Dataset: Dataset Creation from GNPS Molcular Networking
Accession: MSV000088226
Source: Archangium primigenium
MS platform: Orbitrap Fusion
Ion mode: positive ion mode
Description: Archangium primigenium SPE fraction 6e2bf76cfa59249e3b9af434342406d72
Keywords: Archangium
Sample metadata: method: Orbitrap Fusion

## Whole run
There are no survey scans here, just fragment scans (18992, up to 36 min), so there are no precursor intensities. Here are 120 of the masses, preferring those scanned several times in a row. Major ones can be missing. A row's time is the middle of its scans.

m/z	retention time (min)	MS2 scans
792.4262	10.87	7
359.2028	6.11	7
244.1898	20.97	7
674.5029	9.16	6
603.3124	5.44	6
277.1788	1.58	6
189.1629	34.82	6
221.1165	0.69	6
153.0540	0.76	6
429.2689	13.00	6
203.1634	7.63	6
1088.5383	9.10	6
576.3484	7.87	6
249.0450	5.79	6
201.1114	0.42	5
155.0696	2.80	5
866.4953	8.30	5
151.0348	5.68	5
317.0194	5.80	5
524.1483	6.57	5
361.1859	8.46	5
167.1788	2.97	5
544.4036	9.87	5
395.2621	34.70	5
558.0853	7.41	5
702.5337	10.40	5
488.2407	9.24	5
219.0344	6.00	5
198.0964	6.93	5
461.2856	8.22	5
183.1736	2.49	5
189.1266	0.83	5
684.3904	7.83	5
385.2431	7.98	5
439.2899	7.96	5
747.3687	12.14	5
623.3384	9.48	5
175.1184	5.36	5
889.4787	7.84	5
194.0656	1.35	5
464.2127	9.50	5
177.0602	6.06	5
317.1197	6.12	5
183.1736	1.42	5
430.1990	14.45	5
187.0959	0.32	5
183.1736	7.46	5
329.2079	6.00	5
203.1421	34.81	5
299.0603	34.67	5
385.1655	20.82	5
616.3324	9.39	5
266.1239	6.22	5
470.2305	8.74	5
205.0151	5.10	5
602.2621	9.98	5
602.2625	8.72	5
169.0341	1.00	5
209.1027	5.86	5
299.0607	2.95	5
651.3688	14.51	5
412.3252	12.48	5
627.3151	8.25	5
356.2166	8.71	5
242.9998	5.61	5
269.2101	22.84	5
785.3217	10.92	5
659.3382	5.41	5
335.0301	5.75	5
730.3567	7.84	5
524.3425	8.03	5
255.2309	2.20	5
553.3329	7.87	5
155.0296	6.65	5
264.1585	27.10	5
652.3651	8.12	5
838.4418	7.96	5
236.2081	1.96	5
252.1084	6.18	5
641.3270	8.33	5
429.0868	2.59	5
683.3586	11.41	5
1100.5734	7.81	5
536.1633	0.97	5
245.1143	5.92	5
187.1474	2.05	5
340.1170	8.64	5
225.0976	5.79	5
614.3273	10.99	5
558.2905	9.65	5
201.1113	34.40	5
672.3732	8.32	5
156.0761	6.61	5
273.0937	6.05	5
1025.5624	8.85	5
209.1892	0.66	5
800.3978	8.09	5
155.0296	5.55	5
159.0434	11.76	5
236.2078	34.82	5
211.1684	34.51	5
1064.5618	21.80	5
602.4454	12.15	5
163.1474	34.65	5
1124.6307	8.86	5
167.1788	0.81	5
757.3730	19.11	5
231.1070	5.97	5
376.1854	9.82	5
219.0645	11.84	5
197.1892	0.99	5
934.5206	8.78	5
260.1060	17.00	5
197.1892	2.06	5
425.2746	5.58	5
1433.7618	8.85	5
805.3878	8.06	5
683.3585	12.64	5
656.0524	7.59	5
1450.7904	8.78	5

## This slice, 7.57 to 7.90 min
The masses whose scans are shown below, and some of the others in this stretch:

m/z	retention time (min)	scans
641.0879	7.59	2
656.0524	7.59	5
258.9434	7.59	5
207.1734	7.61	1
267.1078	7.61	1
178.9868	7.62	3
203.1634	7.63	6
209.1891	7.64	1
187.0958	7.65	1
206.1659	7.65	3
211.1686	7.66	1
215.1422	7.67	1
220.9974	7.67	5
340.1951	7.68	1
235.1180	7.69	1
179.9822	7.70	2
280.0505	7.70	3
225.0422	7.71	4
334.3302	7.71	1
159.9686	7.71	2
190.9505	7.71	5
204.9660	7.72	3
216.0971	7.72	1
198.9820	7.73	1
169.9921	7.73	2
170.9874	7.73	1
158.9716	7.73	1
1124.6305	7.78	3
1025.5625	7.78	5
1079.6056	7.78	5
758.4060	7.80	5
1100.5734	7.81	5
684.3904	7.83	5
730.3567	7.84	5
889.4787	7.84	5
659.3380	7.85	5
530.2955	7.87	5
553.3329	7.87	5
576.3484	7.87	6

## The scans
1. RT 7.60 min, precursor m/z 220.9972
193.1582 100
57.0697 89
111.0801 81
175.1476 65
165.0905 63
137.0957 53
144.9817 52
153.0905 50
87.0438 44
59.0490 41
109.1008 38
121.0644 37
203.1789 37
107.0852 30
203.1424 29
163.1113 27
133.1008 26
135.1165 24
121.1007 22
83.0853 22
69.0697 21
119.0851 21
No confident match or formula.

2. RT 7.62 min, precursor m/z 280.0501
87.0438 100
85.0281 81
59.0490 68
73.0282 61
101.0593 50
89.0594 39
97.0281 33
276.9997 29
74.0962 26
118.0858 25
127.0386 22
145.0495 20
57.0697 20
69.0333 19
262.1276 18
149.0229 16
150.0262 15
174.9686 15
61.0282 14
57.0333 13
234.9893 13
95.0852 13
By mass alone: 145.0495 C6H9O4+, 127.0386 C6H7O3+, 101.0593 C5H9O2+, 97.0281 C5H5O2+, 95.0852 C7H11+, 89.0594 C4H9O2+, 87.0438 C4H7O2+, 85.0281 C4H5O2+, 74.0962 C4H12N+, 73.0282 C3H5O2+, 69.0333 C4H5O+, 61.0282 C2H5O2+, 59.0490 C3H7O+, 57.0697 C4H9+, 57.0333 C3H5O+.

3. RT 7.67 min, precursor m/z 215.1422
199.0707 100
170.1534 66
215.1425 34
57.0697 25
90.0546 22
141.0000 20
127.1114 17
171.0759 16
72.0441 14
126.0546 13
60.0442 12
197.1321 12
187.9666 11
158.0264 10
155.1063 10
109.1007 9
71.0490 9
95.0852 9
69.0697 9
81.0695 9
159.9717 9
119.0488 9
Ion formula probably C15H19O+. Some main peaks are unassigned, so the spectrum may be mixed.

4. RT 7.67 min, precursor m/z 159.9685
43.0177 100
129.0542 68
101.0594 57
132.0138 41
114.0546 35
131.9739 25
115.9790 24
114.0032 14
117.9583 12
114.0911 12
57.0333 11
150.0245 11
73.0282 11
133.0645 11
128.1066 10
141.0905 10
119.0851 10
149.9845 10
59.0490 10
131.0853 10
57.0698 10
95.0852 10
Probably not a sample metabolite as such: iron adduct ion, FeC3H6NO3+.

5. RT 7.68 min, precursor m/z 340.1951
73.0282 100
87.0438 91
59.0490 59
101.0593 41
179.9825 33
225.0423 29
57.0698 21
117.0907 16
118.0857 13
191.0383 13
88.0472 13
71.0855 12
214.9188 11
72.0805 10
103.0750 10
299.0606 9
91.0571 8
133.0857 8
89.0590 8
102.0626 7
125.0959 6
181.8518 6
Ion C14H30NO8+, likely [M+NH4]+ of C14H26O8; structure open.
Fragment ions: m/z 133.0857 C6H13O3+; m/z 125.0959 C8H13O+; m/z 117.0907 C6H13O2+; m/z 103.0750 C5H11O2+; m/z 101.0593 C5H9O2+; m/z 89.0590 C4H9O2+; m/z 87.0438 C4H7O2+; m/z 73.0282 C3H5O2+; m/z 71.0855 C5H11+; m/z 59.0490 C3H7O+; m/z 57.0698 C4H9+

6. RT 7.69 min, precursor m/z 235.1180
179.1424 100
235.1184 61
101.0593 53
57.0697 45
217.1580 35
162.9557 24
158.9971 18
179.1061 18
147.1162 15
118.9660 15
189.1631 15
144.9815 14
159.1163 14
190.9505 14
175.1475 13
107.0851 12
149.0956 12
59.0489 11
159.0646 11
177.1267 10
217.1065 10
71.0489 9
Precursor loses H2O to 217.1065. By mass alone: 159.1163 C12H15+, 159.0646 C7H11O4+, 101.0593 C5H9O2+, 71.0489 C4H7O+, 59.0489 C3H7O+, 57.0697 C4H9+.

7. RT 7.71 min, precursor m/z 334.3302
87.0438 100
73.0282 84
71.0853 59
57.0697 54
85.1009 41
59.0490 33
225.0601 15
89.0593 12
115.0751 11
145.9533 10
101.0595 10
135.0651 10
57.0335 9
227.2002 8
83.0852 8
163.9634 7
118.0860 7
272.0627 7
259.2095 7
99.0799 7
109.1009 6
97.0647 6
By mass alone: 118.0860 C5H12NO2+, 115.0751 C6H11O2+, 109.1009 C8H13+, 101.0595 C5H9O2+, 99.0799 C6H11O+, 97.0647 C6H9O+, 89.0593 C4H9O2+, 87.0438 C4H7O2+, 85.1009 C6H13+, 83.0852 C6H11+, 73.0282 C3H5O2+, 71.0853 C5H11+, 59.0490 C3H7O+, 57.0697 C4H9+, 57.0335 C3H5O+.

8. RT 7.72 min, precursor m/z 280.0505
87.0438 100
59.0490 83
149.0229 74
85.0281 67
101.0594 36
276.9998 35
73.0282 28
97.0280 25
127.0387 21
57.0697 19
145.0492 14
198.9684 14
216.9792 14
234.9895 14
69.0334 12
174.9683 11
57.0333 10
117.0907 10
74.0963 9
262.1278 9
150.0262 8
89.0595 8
By mass alone: 74.0963 C4H12N+, 73.0282 C3H5O2+, 69.0334 C4H5O+, 59.0490 C3H7O+, 57.0697 C4H9+, 57.0333 C3H5O+.

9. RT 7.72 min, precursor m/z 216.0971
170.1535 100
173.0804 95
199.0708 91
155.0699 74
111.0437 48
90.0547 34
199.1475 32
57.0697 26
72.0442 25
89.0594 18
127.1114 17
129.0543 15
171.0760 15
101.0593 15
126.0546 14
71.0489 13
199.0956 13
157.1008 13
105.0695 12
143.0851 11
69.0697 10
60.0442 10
Ion formula probably C8H14N3O4+.

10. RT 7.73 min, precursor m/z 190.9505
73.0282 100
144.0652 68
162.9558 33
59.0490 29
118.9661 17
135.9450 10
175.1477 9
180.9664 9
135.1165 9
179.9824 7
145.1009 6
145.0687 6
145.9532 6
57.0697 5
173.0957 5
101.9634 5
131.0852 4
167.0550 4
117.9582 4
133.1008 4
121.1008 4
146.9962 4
Precursor loses CO to 162.9558.

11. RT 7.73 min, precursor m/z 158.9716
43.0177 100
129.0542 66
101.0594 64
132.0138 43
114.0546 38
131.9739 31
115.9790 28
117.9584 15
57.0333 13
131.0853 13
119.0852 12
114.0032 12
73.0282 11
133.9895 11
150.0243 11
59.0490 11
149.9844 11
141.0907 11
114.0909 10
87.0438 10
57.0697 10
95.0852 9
Not annotated.

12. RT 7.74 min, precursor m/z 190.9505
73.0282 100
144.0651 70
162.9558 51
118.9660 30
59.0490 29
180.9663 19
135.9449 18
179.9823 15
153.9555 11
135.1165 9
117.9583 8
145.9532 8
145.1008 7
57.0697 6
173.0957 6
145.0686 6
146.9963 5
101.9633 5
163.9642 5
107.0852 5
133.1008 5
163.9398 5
Precursor loses CO to 162.9558.

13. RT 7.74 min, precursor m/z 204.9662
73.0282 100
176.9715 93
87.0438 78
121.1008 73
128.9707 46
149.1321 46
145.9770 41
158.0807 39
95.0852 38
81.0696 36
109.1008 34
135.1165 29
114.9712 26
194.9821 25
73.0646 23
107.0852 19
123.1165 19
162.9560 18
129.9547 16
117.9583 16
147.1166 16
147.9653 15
Precursor loses CO to 176.9715, C2H2O to 162.9560.

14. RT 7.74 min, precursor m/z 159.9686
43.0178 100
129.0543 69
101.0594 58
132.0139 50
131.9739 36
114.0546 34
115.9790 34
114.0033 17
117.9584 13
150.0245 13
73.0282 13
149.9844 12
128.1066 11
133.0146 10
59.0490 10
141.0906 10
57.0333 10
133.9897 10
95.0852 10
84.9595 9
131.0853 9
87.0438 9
Probably not a sample metabolite as such: iron adduct ion, FeC3H6NO3+.

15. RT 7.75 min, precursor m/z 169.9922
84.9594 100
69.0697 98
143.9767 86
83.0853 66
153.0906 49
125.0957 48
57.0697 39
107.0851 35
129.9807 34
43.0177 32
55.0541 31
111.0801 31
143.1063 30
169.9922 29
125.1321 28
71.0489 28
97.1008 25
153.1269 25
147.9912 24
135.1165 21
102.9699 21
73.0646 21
By mass alone: 43.0177 C2H3O+.

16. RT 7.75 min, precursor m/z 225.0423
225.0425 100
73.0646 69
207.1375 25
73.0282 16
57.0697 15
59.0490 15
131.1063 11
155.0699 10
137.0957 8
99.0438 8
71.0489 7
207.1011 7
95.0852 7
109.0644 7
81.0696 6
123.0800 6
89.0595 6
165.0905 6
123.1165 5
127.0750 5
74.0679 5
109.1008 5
By mass alone: 127.0750 C7H11O2+, 109.0644 C7H9O+, 99.0438 C5H7O2+, 89.0595 C4H9O2+, 81.0696 C6H9+, 73.0646 C4H9O+, 73.0282 C3H5O2+, 71.0489 C4H7O+, 59.0490 C3H7O+, 57.0697 C4H9+.

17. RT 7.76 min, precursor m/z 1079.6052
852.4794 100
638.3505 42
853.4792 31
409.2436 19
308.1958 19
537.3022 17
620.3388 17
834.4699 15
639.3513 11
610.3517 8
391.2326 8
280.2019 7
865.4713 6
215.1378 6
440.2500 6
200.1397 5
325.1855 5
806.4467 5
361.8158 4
[M+H]+ of C49H82N12O15; a weak lead is CCC(C)C(NC(=O)C(N)CC(N)=O)C(=O)N1CCCC1C(=O)N1CCCC1C(=O)NC(CC(C)C)C(=O)NC(C(=O)NC(CCC(N)=O)C(=O)NC(C(=O)N1CCCC1C(=O)NC(C(=O)O)C(C)C)C(C)O)C(C)O or something close to it. Likely class: Polypeptides.
Candidates for C49H82N12O15 [M+H]+, with the chance of each: CCC(C)C(NC(=O)C(N)CC(N)=O)C(=O)N1CCCC1C(=O)N1CCCC1C(=O)NC(CC(C)C)C(=O)NC(C(=O)NC(CCC(N)=O)C(=O)NC(C(=O)N1CCCC1C(=O)NC(C(=O)O)C(C)C)C(C)O)C(C)O (0.23); something else (0.77)
Fragment ions: m/z 865.4713 C34H65N12O14+; m/z 852.4794 C39H66N9O12+; m/z 610.3517 C27H52N3O12+; m/z 391.2326 C20H31N4O4+; m/z 308.1958 C16H26N3O3+; m/z 215.1378 C10H19N2O3+

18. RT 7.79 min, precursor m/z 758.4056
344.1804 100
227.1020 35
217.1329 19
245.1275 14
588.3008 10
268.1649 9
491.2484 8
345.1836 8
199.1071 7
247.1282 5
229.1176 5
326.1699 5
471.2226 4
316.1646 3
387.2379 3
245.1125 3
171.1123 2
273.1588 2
Ion C37H56N7O10+, likely [M+H]+ of C37H55N7O10; structure open. Likely class: Carboxylic acids and derivatives.
Candidates for C37H55N7O10 [M+H]+, with the chance of each: CC(NC(=O)C(N)C(C)C)C(=O)N1CCCC1C(=O)NC(Cc1ccccc1)C(=O)N1CCCC1C(=O)NC(CCC(=O)O)C(=O)NC(C(=O)O)C(C)C (in silico) (0.22); something else (0.78)
Fragment ions: m/z 588.3008 C29H42N5O8+ loss of C8H14N2O2; m/z 491.2484 C24H35N4O7+; m/z 344.1804 C15H26N3O6+; m/z 326.1699 C15H24N3O5+; m/z 268.1649 C13H22N3O3+; m/z 247.1282 C10H19N2O5+; m/z 245.1275 C14H17N2O2+; m/z 229.1176 C10H17N2O4+; m/z 227.1020 C10H15N2O4+; m/z 217.1329 C13H17N2O+; m/z 199.1071 C9H15N2O3+

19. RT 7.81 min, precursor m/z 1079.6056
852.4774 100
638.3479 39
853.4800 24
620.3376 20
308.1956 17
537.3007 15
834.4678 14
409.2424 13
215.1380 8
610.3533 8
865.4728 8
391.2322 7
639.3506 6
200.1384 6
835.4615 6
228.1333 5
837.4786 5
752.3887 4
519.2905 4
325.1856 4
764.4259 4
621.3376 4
[M+H]+ of C49H82N12O15; a weak lead is CCC(C)C(NC(=O)C(N)CC(N)=O)C(=O)N1CCCC1C(=O)N1CCCC1C(=O)NC(CC(C)C)C(=O)NC(C(=O)NC(CCC(N)=O)C(=O)NC(C(=O)N1CCCC1C(=O)NC(C(=O)O)C(C)C)C(C)O)C(C)O or something close to it. Likely class: Polypeptides.
Candidates for C49H82N12O15 [M+H]+, with the chance of each: CCC(C)C(NC(=O)C(N)CC(N)=O)C(=O)N1CCCC1C(=O)N1CCCC1C(=O)NC(CC(C)C)C(=O)NC(C(=O)NC(CCC(N)=O)C(=O)NC(C(=O)N1CCCC1C(=O)NC(C(=O)O)C(C)C)C(C)O)C(C)O (0.23); something else (0.77)
Fragment ions: m/z 325.1856 C15H25N4O4+; m/z 308.1956 C16H26N3O3+; m/z 228.1333 C10H18N3O3+; m/z 215.1380 C10H19N2O3+; m/z 200.1384 C9H18N3O2+

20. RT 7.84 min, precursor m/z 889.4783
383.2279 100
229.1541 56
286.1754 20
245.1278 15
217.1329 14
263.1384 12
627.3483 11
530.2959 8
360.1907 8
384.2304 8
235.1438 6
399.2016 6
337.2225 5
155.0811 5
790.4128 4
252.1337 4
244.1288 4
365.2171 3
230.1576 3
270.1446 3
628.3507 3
[M+H]+ of C46H64N8O10; a weak lead is CCC(C)C(NC(=O)C1CCCN1C(=O)CNC(=O)C1CCCN1C(=O)C(Cc1ccccc1)NC(=O)C1CCCN1C(=O)C(Cc1ccc(O)cc1)NC(=O)C(N)C(C)C)C(=O)O or something close to it. Likely class: Carboxylic acids and derivatives.
Candidates for C46H64N8O10 [M+H]+, with the chance of each: CCC(C)C(NC(=O)C1CCCN1C(=O)CNC(=O)C1CCCN1C(=O)C(Cc1ccccc1)NC(=O)C1CCCN1C(=O)C(Cc1ccc(O)cc1)NC(=O)C(N)C(C)C)C(=O)O (0.30); something else (0.70)
Fragment ions: m/z 627.3483 C32H47N6O7+; m/z 530.2959 C27H40N5O6+; m/z 337.2225 C17H29N4O3+; m/z 286.1754 C13H24N3O4+; m/z 263.1384 C14H19N2O3+; m/z 245.1278 C14H17N2O2+; m/z 235.1438 C13H19N2O2+; m/z 229.1541 C11H21N2O3+; m/z 217.1329 C13H17N2O+; m/z 155.0811 C7H11N2O2+

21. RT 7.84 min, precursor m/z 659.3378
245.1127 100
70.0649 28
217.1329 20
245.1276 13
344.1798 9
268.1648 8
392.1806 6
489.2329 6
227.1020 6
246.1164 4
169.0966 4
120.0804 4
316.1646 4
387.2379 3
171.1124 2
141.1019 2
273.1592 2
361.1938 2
[M+H]+ of C32H46N6O9; probably CC(NC(=O)C(N)C(C)C)C(=O)N1CCCC1C(=O)NC(Cc1ccccc1)C(=O)N1CCCC1C(=O)NC(CCC(=O)O)C(=O)O or a near isomer. Likely class: Carboxylic acids and derivatives.
Fragment ions: m/z 489.2329 C24H33N4O7+ loss of C8H14N2O2; m/z 392.1806 C19H26N3O6+; m/z 344.1798 C15H26N3O6+; m/z 268.1648 C13H22N3O3+; m/z 245.1276 C14H17N2O2+; m/z 227.1020 C10H15N2O4+; m/z 217.1329 C13H17N2O+; m/z 169.0966 C8H13N2O2+; m/z 70.0649 C4H8N+

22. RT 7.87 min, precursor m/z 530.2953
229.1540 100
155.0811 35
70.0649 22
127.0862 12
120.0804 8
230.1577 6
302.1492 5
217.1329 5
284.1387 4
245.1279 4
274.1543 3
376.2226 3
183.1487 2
[M+H]+ of C27H39N5O6; a weak lead is CCC(C)C(NC(=O)C1CCCN1C(=O)C(Cc1ccccc1)NC(=O)C1CCCN1C(=O)CN)C(=O)O or something close to it. Likely class: Polypeptides.
Candidates for C27H39N5O6 [M+H]+, with the chance of each: CCC(C)C(NC(=O)C1CCCN1C(=O)C(Cc1ccccc1)NC(=O)C1CCCN1C(=O)CN)C(=O)O (0.32); CC(C)CC(NC(=O)C1CCCN1C(=O)C(Cc1ccccc1)NC(=O)C1CCCN1C(=O)CN)C(=O)O (0.21); something else (0.47)
Fragment ions: m/z 302.1492 C16H20N3O3+; m/z 284.1387 C16H18N3O2+; m/z 229.1540 C11H21N2O3+; m/z 217.1329 C13H17N2O+; m/z 155.0811 C7H11N2O2+; m/z 127.0862 C6H11N2O+; m/z 120.0804 C8H10N+; m/z 70.0649 C4H8N+

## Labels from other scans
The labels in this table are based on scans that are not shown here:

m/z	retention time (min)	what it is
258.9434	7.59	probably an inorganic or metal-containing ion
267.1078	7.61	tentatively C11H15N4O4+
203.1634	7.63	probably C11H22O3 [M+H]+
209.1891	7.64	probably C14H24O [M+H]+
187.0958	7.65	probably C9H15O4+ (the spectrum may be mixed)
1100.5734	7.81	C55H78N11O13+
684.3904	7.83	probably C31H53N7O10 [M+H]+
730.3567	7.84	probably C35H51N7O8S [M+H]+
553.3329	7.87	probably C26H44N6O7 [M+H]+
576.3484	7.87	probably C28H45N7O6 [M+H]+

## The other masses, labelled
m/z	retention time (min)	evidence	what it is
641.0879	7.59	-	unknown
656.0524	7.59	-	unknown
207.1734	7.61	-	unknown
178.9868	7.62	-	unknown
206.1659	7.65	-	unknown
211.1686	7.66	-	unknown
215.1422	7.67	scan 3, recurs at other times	tentatively C15H19O+ (the spectrum may be mixed) (perhaps background, or a peak's tail)
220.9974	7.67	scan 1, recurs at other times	unknown (perhaps background, or a peak's tail)
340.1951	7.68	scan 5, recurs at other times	probably C14H26O8 [M+NH4]+ (perhaps background, or a peak's tail)
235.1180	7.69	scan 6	unknown
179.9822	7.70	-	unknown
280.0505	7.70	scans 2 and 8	unknown
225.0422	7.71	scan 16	unknown
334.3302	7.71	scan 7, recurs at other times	unknown (perhaps background, or a peak's tail)
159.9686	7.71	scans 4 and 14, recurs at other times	probably an iron adduct ion (perhaps background, or a peak's tail)
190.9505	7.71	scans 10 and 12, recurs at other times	unknown (perhaps background, or a peak's tail)
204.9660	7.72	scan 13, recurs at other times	unknown (perhaps background, or a peak's tail)
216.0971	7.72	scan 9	tentatively C8H14N3O4+
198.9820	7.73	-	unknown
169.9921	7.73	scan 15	unknown
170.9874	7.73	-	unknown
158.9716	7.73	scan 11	unknown
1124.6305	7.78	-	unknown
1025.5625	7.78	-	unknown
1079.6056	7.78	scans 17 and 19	tentatively CCC(C)C(NC(=O)C(N)CC(N)=O)C(=O)N1CCCC1C(=O)N1CCCC1C(=O)NC(CC(C)C)C(=O)NC(C(=O)NC(CCC(N)=O)C(=O)NC(C(=O)N1CCCC1C(=O)NC(C(=O)O)C(C)C)C(C)O)C(C)O or an isomer, C49H82N12O15 [M+H]+
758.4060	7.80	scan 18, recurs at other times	probably C37H55N7O10 [M+H]+ (perhaps background, or a peak's tail)
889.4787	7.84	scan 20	tentatively CCC(C)C(NC(=O)C1CCCN1C(=O)CNC(=O)C1CCCN1C(=O)C(Cc1ccccc1)NC(=O)C1CCCN1C(=O)C(Cc1ccc(O)cc1)NC(=O)C(N)C(C)C)C(=O)O or an isomer, C46H64N8O10 [M+H]+
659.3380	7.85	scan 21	likely CC(NC(=O)C(N)C(C)C)C(=O)N1CCCC1C(=O)NC(Cc1ccccc1)C(=O)N1CCCC1C(=O)NC(CCC(=O)O)C(=O)O or an isomer, C32H46N6O9 [M+H]+
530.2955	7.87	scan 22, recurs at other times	tentatively CCC(C)C(NC(=O)C1CCCN1C(=O)C(Cc1ccccc1)NC(=O)C1CCCN1C(=O)CN)C(=O)O or an isomer, C27H39N5O6 [M+H]+ (perhaps background, or a peak's tail)